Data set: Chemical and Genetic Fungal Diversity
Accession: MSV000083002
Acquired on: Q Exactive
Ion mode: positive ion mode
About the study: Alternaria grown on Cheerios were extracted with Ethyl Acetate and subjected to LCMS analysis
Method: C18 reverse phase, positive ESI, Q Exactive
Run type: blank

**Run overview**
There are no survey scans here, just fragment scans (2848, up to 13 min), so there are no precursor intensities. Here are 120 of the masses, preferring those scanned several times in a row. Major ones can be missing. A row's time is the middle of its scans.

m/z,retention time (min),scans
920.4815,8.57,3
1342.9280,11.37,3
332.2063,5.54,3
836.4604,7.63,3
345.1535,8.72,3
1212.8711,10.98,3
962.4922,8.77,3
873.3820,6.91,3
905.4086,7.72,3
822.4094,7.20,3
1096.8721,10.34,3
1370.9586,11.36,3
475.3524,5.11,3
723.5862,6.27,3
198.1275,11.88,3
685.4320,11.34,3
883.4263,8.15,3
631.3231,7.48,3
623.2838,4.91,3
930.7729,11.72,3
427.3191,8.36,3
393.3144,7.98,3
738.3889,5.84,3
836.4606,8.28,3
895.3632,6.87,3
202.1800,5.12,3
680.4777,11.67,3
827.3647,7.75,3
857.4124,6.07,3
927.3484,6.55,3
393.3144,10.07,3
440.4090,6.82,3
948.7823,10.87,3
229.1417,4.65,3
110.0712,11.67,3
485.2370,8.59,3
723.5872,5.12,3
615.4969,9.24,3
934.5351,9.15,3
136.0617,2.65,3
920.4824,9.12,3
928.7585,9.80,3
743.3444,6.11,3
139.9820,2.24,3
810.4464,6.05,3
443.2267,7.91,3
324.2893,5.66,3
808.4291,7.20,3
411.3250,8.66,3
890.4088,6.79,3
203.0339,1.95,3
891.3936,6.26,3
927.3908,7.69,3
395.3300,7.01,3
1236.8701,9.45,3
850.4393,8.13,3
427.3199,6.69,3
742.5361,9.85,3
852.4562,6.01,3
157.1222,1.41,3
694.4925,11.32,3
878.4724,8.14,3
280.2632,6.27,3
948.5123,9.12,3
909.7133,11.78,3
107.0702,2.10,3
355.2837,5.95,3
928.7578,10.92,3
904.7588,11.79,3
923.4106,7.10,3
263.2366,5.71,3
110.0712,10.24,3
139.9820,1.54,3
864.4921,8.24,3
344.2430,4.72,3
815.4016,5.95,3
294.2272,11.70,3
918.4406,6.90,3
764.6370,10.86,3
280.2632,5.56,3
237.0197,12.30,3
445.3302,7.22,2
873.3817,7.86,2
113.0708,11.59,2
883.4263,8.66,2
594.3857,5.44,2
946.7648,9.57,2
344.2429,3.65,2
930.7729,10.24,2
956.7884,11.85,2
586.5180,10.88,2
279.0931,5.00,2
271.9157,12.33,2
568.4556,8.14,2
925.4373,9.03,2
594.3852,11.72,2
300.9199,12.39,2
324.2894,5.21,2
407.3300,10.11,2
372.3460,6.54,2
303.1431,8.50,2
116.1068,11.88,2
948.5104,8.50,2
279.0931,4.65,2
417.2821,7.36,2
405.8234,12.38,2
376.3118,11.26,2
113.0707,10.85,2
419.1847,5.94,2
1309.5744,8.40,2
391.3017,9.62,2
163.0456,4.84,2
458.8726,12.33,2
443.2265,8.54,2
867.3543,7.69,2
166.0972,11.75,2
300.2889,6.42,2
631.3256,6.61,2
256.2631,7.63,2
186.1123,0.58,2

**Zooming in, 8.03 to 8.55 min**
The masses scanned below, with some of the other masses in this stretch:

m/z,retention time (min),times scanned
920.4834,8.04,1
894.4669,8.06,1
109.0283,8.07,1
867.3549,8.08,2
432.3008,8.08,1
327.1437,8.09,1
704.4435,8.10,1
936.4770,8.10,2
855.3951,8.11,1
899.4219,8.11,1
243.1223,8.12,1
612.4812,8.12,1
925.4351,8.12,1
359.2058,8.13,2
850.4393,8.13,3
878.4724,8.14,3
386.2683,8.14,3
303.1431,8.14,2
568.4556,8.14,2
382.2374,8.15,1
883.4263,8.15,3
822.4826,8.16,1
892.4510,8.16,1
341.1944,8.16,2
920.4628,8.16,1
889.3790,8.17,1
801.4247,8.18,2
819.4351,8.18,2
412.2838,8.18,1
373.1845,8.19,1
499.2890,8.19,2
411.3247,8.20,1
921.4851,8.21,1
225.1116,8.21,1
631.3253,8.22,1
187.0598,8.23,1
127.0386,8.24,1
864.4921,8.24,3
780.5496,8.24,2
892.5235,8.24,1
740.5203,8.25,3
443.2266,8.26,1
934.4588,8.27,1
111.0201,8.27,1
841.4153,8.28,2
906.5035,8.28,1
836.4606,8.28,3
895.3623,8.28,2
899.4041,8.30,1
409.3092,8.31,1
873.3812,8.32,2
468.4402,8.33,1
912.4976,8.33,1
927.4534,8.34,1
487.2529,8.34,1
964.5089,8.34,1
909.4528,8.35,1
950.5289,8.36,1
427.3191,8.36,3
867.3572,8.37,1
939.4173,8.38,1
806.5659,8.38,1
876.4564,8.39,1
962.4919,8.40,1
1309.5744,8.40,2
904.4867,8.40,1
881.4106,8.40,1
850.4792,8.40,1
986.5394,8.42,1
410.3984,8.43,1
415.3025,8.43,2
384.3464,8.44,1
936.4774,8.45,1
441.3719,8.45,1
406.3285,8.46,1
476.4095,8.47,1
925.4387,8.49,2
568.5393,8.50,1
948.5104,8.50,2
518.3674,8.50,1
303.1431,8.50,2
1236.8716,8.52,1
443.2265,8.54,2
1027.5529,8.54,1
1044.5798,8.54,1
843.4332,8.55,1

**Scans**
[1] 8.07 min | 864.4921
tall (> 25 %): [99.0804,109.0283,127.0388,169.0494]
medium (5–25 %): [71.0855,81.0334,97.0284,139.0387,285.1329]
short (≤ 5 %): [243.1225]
Low-mass fragments fit 169.0494 C8H9O4+, 139.0387 C7H7O3+, 127.0388 C6H7O3+, 109.0283 C6H5O2+, 99.0804 C6H11O+, 97.0284 C5H5O2+, 81.0334 C5H5O+, 71.0855 C5H11+. Formula: undetermined. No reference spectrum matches.

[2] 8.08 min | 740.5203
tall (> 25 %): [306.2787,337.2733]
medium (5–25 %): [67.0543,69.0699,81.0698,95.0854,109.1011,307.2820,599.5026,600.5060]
Likely formula C41H74NO8P ([M+H]+, ion C41H75NO8P+). (p = 0.99). Class: Glycerophospholipids.
Peak formulas, by exact mass:
67.0543 C5H7+
69.0699 C5H9+
81.0698 C6H9+
95.0854 C7H11+
109.1011 C8H13+
306.2787 C20H36NO+
337.2733 C21H37O3+
599.5026 C39H67O4+

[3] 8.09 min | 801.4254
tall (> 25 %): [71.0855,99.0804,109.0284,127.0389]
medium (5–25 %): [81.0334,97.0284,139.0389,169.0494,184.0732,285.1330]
Ion formula probably C40H65O16+. (p = 0.51).
Peak formulas, by exact mass:
71.0855 C5H11+
81.0334 C5H5O+
97.0284 C5H5O2+
99.0804 C6H11O+
109.0284 C6H5O2+
127.0389 C6H7O3+
139.0389 C7H7O3+
169.0494 C8H9O4+
285.1330 C14H21O6+

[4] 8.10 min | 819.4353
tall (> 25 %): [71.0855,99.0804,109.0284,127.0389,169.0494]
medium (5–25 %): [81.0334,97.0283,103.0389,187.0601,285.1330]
Low-mass fragments fit 169.0494 C8H9O4+, 127.0389 C6H7O3+, 109.0284 C6H5O2+, 103.0389 C4H7O3+, 99.0804 C6H11O+, 97.0283 C5H5O2+, 81.0334 C5H5O+, 71.0855 C5H11+. Formula: undetermined. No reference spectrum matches.

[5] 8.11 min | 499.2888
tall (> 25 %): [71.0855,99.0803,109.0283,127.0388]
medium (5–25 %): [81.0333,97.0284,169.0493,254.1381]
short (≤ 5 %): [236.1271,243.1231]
Ion formula probably C26H43O9+. (p = 0.81).
Peak formulas, by exact mass:
71.0855 C5H11+
81.0333 C5H5O+
97.0284 C5H5O2+
99.0803 C6H11O+
109.0283 C6H5O2+
127.0388 C6H7O3+
169.0493 C8H9O4+
243.1231 C12H19O5+
Ranked candidates for C26H44O10 [M+H-H2O]+:
CCC(C)CC(=O)OC1C(O)OC(COC(C)=O)C(OC(=O)CC(C)CC)C1OC(=O)CC(C)CC, p=20%
CCCCCC(=O)OC1C(O)OC(COC(C)=O)C(OC(=O)CCCCC)C1OC(=O)CCCCC, p=10%
something else, p=70%

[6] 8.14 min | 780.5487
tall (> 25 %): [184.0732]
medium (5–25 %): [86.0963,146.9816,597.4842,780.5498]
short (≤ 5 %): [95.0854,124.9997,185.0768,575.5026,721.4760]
Ion formula probably C42H80NNaO8P+. (p = 0.62). Class: Glycerophospholipids.
Peak formulas, by exact mass:
86.0963 C5H12N+
146.9816 C2H5NaO4P+
721.4760 C39H71NaO8P+ (C3H9N lost)
780.5498 C42H80NNaO8P+ (precursor)

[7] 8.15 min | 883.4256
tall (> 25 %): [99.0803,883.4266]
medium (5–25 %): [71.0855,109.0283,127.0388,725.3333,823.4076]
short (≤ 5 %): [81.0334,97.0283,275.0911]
Ion formula probably C42H68NaO18+. This scan alone may not settle the call. (p = 0.71).
Peak formulas, by exact mass:
71.0855 C5H11+
81.0334 C5H5O+
97.0283 C5H5O2+
99.0803 C6H11O+
109.0283 C6H5O2+
127.0388 C6H7O3+
275.0911 C15H15O5+
725.3333 C34H54NaO15+
823.4076 C40H64NaO16+ (C2H4O2 lost)
883.4266 C42H68NaO18+ (precursor)

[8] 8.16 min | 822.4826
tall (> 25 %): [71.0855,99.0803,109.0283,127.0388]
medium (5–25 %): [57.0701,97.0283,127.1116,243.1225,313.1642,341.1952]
Low-mass fragments fit 127.1116 C8H15O+, 127.0388 C6H7O3+, 109.0283 C6H5O2+, 99.0803 C6H11O+, 97.0283 C5H5O2+, 71.0855 C5H11+, 57.0701 C4H9+. Formula: undetermined. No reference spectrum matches.

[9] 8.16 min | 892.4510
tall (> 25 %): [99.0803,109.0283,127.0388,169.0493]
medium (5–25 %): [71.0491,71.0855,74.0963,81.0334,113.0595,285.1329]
Ion formula probably C42H70NO19+. (p = 0.62).
Peak formulas, by exact mass:
71.0491 C4H7O+
71.0855 C5H11+
81.0334 C5H5O+
99.0803 C6H11O+
109.0283 C6H5O2+
113.0595 C6H9O2+
127.0388 C6H7O3+
169.0493 C8H9O4+
285.1329 C14H21O6+

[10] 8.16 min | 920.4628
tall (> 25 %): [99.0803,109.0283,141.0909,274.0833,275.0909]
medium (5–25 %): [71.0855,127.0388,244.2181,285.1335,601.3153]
Low-mass fragments fit 141.0909 C8H13O2+, 127.0388 C6H7O3+, 109.0283 C6H5O2+, 99.0803 C6H11O+, 71.0855 C5H11+. Formula: undetermined. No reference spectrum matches.

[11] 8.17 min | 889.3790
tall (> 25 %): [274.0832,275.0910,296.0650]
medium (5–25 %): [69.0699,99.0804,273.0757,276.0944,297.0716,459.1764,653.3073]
Low-mass fragments fit 99.0804 C6H11O+, 69.0699 C5H9+. Formula: undetermined. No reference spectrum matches.

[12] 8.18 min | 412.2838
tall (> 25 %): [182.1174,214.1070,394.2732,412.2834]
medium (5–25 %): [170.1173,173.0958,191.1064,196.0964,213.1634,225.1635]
The ion is C26H38NO3+. (p = 0.99). Class: Prenol lipids.
Peak formulas, by exact mass:
170.1173 C9H16NO2+
173.0958 C12H13O+
182.1174 C10H16NO2+
191.1064 C12H15O2+
196.0964 C10H14NO3+
213.1634 C16H21+
225.1635 C17H21+
394.2732 C26H36NO2+ (H2O lost)
412.2834 C26H38NO3+ (precursor)

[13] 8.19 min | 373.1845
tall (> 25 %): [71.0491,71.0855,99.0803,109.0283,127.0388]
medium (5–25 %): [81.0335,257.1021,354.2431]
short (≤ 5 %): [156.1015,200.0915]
Ion formula probably C18H29O8+. (p = 0.59).
Peak formulas, by exact mass:
71.0491 C4H7O+
71.0855 C5H11+
81.0335 C5H5O+
99.0803 C6H11O+
109.0283 C6H5O2+
127.0388 C6H7O3+
257.1021 C12H17O6+

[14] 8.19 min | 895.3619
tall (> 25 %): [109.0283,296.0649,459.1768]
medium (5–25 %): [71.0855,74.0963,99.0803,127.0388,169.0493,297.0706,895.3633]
Low-mass fragments fit 169.0493 C8H9O4+, 127.0388 C6H7O3+, 109.0283 C6H5O2+, 99.0803 C6H11O+, 74.0963 C4H12N+, 71.0855 C5H11+. Formula: undetermined. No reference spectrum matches.

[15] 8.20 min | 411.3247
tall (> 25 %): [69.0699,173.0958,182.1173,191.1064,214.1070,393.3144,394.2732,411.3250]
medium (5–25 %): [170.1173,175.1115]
The ion is C28H43O2+. (p = 0.98).
Peak formulas, by exact mass:
69.0699 C5H9+
173.0958 C12H13O+
175.1115 C12H15O+
191.1064 C12H15O2+
393.3144 C28H41O+ (H2O lost)
411.3250 C28H43O2+ (precursor)

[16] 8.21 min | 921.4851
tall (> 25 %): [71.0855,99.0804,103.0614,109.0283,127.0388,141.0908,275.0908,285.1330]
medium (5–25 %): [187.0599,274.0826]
Likely formula C44H70O19 ([M+NH4]+, ion C44H74NO19+). The selected precursor is its M+1 isotope peak. (p = 0.77)

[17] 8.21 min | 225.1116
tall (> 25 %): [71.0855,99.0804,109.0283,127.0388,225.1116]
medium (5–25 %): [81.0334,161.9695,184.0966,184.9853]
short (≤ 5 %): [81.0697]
Likely formula C12H16O4 ([M+H]+, ion C12H17O4+). (p = 0.88).
Peak formulas, by exact mass:
71.0855 C5H11+
81.0334 C5H5O+
99.0804 C6H11O+
109.0283 C6H5O2+
127.0388 C6H7O3+ (C6H10O lost)
225.1116 C12H17O4+ (precursor)

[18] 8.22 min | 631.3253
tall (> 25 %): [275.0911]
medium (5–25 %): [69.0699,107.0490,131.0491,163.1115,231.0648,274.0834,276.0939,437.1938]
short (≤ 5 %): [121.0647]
Formula candidates: C38H47O8+, score 0.57. If right, neutral C38H46O8, [M+H]+. Under C38H47O8+: assigned ions: 437.1938 C26H29O6+, 275.0911 C15H15O5+, 231.0648 C13H11O4+, 163.1115 C11H15O+, 131.0491 C9H7O+, 121.0647 C8H9O+, 107.0490 C7H7O+, 69.0699 C5H9+. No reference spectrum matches.

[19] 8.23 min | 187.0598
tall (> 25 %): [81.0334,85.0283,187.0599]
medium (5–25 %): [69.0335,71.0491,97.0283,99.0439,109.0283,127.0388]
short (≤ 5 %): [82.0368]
The ion is C8H11O5+. (p = 1.00).
Peak formulas, by exact mass:
69.0335 C4H5O+
71.0491 C4H7O+
81.0334 C5H5O+
85.0283 C4H5O2+
97.0283 C5H5O2+ (C3H6O3 lost)
99.0439 C5H7O2+ (C3H4O3 lost)
109.0283 C6H5O2+ (C2H6O3 lost)
127.0388 C6H7O3+ (C2H4O2 lost)
187.0599 C8H11O5+ (precursor)

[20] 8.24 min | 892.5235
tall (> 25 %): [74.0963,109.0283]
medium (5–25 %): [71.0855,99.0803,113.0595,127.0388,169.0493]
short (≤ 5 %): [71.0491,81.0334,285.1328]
Low-mass fragments fit 169.0493 C8H9O4+, 127.0388 C6H7O3+, 113.0595 C6H9O2+, 109.0283 C6H5O2+, 99.0803 C6H11O+, 74.0963 C4H12N+, 71.0855 C5H11+. Formula: undetermined. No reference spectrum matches.

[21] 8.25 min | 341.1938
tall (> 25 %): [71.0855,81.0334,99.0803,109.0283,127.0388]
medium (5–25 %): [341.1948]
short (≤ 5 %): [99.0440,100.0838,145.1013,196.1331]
Low-mass fragments fit 127.0388 C6H7O3+, 109.0283 C6H5O2+, 99.0803 C6H11O+, 81.0334 C5H5O+, 71.0855 C5H11+. Formula: undetermined. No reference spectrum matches.

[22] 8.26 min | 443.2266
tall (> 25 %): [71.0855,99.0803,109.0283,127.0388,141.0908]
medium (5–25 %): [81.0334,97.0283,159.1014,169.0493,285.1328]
Ion formula probably C22H35O9+. (p = 0.81).
Peak formulas, by exact mass:
71.0855 C5H11+
81.0334 C5H5O+
97.0283 C5H5O2+
99.0803 C6H11O+
109.0283 C6H5O2+
127.0388 C6H7O3+
141.0908 C8H13O2+
159.1014 C8H15O3+
169.0493 C8H9O4+
285.1328 C14H21O6+

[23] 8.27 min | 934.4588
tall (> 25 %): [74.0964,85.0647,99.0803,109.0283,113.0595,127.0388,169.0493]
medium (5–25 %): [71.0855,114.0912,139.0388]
Ion formula probably C44H72NO20+. (p = 0.58).
Peak formulas, by exact mass:
71.0855 C5H11+
85.0647 C5H9O+
99.0803 C6H11O+
109.0283 C6H5O2+
113.0595 C6H9O2+
127.0388 C6H7O3+
139.0388 C7H7O3+
169.0493 C8H9O4+

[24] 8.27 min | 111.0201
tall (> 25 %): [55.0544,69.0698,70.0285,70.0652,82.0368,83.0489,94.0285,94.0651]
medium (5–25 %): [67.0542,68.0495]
Formula: undetermined. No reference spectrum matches.

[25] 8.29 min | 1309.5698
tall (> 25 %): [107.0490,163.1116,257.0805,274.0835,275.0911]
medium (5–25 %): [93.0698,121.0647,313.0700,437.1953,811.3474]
Low-mass fragments fit 163.1116 C11H15O+, 121.0647 C8H9O+, 107.0490 C7H7O+, 93.0698 C7H9+. Formula: undetermined. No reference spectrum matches.

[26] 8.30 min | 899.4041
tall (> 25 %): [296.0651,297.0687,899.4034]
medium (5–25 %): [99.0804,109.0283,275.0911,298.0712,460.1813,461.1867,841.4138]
Ion formula probably C42H68KO18+. This ion alone may not settle the call. (p = 0.63).
Peak formulas, by exact mass:
99.0804 C6H11O+
109.0283 C6H5O2+
275.0911 C15H15O5+
296.0651 C12H17KO6+•
460.1813 C35H24O+•
899.4034 C42H68KO18+ (precursor)

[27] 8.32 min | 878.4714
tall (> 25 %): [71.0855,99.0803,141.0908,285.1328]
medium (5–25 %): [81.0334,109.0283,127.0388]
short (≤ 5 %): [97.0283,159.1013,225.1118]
Ion formula probably C42H72NO18+. (p = 0.57).
Peak formulas, by exact mass:
71.0855 C5H11+
81.0334 C5H5O+
99.0803 C6H11O+
109.0283 C6H5O2+
127.0388 C6H7O3+
141.0908 C8H13O2+
225.1118 C12H17O4+
285.1328 C14H21O6+

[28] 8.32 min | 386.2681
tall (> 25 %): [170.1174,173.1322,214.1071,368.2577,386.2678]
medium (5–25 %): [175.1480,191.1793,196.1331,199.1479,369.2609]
Likely formula C24H35NO3 ([M+H]+, ion C24H36NO3+). (p = 0.92).
Peak formulas, by exact mass:
170.1174 C9H16NO2+
173.1322 C13H17+
175.1480 C13H19+
191.1793 C14H23+
196.1331 C11H18NO2+
199.1479 C15H19+
368.2577 C24H34NO2+ (H2O lost)
386.2678 C24H36NO3+ (precursor)

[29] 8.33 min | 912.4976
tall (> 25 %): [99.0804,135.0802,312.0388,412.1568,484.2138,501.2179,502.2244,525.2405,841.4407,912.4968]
Low-mass fragments fit 135.0802 C9H11O+, 99.0804 C6H11O+. Formula: undetermined. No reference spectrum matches.

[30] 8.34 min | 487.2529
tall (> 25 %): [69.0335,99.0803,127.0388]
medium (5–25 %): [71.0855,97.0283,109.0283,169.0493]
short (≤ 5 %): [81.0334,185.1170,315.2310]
The ion is C24H39O10+. (p = 0.99). Class: Saccharolipids.
Peak formulas, by exact mass:
69.0335 C4H5O+
71.0855 C5H11+
97.0283 C5H5O2+
99.0803 C6H11O+
109.0283 C6H5O2+
127.0388 C6H7O3+
169.0493 C8H9O4+
315.2310 C21H31O2+

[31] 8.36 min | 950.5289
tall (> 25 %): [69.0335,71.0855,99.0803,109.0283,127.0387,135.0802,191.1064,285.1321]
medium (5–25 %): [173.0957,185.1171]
Low-mass fragments fit 135.0802 C9H11O+, 127.0387 C6H7O3+, 109.0283 C6H5O2+, 99.0803 C6H11O+, 71.0855 C5H11+, 69.0335 C4H5O+. Formula: undetermined. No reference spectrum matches.

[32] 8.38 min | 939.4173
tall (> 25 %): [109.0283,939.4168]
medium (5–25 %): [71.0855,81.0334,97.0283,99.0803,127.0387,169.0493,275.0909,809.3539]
Ion formula probably C44H68NaO20+. (p = 0.67).
Peak formulas, by exact mass:
71.0855 C5H11+
81.0334 C5H5O+
97.0283 C5H5O2+
99.0803 C6H11O+
109.0283 C6H5O2+
127.0387 C6H7O3+
169.0493 C8H9O4+
275.0909 C15H15O5+
809.3539 C38H58NaO17+
939.4168 C44H68NaO20+ (precursor)

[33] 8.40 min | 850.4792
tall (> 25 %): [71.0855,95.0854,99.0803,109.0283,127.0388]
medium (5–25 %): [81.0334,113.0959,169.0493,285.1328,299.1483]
Low-mass fragments fit 169.0493 C8H9O4+, 127.0388 C6H7O3+, 113.0959 C7H13O+, 109.0283 C6H5O2+, 99.0803 C6H11O+, 95.0854 C7H11+, 81.0334 C5H5O+, 71.0855 C5H11+. Formula: undetermined. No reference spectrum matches.

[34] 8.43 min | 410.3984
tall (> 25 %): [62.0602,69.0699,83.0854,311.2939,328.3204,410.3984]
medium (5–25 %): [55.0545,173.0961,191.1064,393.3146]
NAE 24:1, C26H51NO2, [M+H]+; N-acylethanolamine by its class-specific fragments.
Peak formulas, by exact mass:
55.0545 C4H7+
62.0602 C2H8NO+
69.0699 C5H9+
83.0854 C6H11+
311.2939 C20H39O2+ (C6H13N lost)
328.3204 C20H42NO2+ (C6H10 lost)
410.3984 C26H52NO2+ (precursor)

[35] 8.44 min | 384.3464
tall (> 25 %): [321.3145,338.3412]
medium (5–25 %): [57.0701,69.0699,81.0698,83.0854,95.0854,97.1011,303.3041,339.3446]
Likely formula C23H45NO3 ([M+H]+, ion C23H46NO3+). (p = 0.96).
Peak formulas, by exact mass:
57.0701 C4H9+
69.0699 C5H9+
81.0698 C6H9+
83.0854 C6H11+
95.0854 C7H11+
97.1011 C7H13+
303.3041 C22H39+
321.3145 C22H41O+ (CH5NO2 lost)
338.3412 C22H44NO+ (CH2O2 lost)
Ranked candidates for C23H45NO3 [M+H]+:
23-amino-23-oxotricosanoic acid, NC(=O)CCCCCCCCCCCCCCCCCCCCCC(=O)O, p=14%
something else, p=86%

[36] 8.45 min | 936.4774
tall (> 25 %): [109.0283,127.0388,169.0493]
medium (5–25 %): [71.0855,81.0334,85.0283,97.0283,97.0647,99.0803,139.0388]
Ion formula probably C44H74NO20+. (p = 0.70).
Peak formulas, by exact mass:
71.0855 C5H11+
81.0334 C5H5O+
85.0283 C4H5O2+
97.0283 C5H5O2+
97.0647 C6H9O+
99.0803 C6H11O+
109.0283 C6H5O2+
127.0388 C6H7O3+
139.0388 C7H7O3+
169.0493 C8H9O4+

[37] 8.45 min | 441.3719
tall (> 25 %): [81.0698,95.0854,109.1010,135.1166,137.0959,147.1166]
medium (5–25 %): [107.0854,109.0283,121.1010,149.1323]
The ion is C30H49O2+. (p = 1.00). Class: Prenol lipids.
Peak formulas, by exact mass:
81.0698 C6H9+
95.0854 C7H11+
107.0854 C8H11+
109.0283 C6H5O2+
109.1010 C8H13+
121.1010 C9H13+
135.1166 C10H15+
137.0959 C9H13O+
147.1166 C11H15+
149.1323 C11H17+

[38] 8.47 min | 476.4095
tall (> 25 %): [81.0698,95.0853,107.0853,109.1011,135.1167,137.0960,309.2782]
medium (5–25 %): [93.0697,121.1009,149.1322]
Likely formula C30H50O3 ([M+NH4]+, ion C30H54NO3+). (p = 0.91).
Peak formulas, by exact mass:
81.0698 C6H9+
93.0697 C7H9+
95.0853 C7H11+
107.0853 C8H11+
109.1011 C8H13+
121.1009 C9H13+
135.1167 C10H15+
137.0960 C9H13O+
149.1322 C11H17+
309.2782 C20H37O2+

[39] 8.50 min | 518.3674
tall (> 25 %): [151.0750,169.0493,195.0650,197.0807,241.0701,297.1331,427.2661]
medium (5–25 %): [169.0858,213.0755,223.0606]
Likely formula C27H48O8 ([M+NH4]+, ion C27H52NO8+). (p = 0.94).
Peak formulas, by exact mass:
151.0750 C9H11O2+
169.0493 C8H9O4+
169.0858 C9H13O3+
195.0650 C10H11O4+
197.0807 C10H13O4+
213.0755 C10H13O5+
223.0606 C11H11O5+
241.0701 C11H13O6+

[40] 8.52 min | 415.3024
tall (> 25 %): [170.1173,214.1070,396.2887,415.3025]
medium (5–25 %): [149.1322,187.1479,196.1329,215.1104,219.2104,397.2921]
Ion formula probably C26H40NO3+. The selected precursor is its M+1 isotope peak.

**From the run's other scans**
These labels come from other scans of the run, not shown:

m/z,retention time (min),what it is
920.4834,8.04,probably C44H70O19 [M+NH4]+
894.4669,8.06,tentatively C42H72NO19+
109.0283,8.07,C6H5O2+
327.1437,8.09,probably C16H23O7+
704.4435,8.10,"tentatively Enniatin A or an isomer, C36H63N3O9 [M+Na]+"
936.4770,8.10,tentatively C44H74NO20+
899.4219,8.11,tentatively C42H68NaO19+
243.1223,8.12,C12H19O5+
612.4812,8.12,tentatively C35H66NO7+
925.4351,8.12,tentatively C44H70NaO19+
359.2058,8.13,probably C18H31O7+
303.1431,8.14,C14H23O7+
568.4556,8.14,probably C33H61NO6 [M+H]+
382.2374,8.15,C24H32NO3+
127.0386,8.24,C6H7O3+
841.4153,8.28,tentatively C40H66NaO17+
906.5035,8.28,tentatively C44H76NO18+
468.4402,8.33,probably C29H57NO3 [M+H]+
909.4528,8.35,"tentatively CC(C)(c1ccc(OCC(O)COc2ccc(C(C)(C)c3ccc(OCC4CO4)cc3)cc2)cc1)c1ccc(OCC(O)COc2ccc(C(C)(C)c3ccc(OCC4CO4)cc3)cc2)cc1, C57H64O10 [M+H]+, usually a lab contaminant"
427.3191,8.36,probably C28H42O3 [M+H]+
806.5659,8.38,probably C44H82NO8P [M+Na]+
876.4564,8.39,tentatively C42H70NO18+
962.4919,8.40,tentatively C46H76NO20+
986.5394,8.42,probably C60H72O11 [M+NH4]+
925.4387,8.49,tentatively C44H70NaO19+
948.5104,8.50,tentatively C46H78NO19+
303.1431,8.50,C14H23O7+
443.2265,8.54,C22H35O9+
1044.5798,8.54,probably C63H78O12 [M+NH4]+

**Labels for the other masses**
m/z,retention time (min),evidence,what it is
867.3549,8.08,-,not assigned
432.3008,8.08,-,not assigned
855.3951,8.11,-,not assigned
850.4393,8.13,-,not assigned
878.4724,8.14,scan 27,tentatively C42H72NO18+
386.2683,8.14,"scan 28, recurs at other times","probably C24H35NO3 [M+H]+ (perhaps background, or a peak's tail)"
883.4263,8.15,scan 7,tentatively C42H68NaO18+
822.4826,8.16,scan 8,not assigned
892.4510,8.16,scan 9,tentatively C42H70NO19+
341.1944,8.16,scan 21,not assigned
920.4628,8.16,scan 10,not assigned
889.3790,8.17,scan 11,not assigned
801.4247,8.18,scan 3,tentatively C40H65O16+
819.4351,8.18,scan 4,not assigned
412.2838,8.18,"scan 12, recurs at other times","C26H38NO3+ (perhaps background, or a peak's tail)"
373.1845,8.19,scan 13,tentatively C18H29O8+
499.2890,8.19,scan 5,tentatively C26H43O9+
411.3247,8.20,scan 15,C28H43O2+
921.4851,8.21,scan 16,perhaps an isotope peak of C44H74NO19+
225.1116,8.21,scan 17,probably C12H16O4 [M+H]+
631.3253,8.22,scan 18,not assigned
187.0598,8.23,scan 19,C8H11O5+
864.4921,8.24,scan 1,not assigned
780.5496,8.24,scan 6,tentatively C42H80NNaO8P+
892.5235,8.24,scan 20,not assigned
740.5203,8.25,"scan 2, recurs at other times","probably C41H74NO8P [M+H]+ (perhaps background, or a peak's tail)"
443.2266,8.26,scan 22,tentatively C22H35O9+
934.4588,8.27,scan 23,tentatively C44H72NO20+
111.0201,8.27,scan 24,not assigned
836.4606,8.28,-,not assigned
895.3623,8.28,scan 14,not assigned
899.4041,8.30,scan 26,tentatively C42H68KO18+
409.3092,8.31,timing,probably [M+H-H2O]+ of the molecule that gives 427.3191 (C28H42O3)
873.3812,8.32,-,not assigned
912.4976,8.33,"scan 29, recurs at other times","not assigned (perhaps background, or a peak's tail)"
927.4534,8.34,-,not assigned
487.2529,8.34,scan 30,C24H39O10+
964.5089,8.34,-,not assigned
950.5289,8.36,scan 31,not assigned
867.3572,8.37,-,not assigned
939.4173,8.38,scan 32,tentatively C44H68NaO20+
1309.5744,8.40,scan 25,not assigned
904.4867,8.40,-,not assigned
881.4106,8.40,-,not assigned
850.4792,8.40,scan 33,not assigned
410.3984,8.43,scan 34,"NAE 24:1, C26H51NO2 [M+H]+"
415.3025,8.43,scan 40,perhaps an isotope peak of C26H40NO3+
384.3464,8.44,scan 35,probably C23H45NO3 [M+H]+
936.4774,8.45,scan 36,tentatively C44H74NO20+
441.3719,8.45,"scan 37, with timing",probably [M+H-H2O]+ of the molecule that gives 476.4095 (C30H50O3)
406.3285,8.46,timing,probably [M+Na]+ of the molecule that gives 384.3464 (C23H45NO3)
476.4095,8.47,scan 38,probably C30H50O3 [M+NH4]+
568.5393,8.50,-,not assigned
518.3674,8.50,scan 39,probably C27H48O8 [M+NH4]+
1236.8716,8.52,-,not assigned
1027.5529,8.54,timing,probably [M+H]+ of the molecule that gives 1044.5798 (C63H78O12)
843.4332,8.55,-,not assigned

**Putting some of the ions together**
- At 8.36 min, 2 masses probably come from one molecule, C28H42O3: 427.3191 [M+H]+ and 409.3092 [M+H-H2O]+.
- At 8.44 min, 2 masses probably come from one molecule, C23H45NO3: 384.3464 [M+H]+ and 406.3285 [M+Na]+.
- At 8.47 min, 2 masses probably come from one molecule, C30H50O3: 476.4095 [M+NH4]+ and 441.3719 [M+H-H2O]+.
- At 8.54 min, 2 masses probably come from one molecule, C63H78O12: 1044.5798 [M+NH4]+ and 1027.5529 [M+H]+.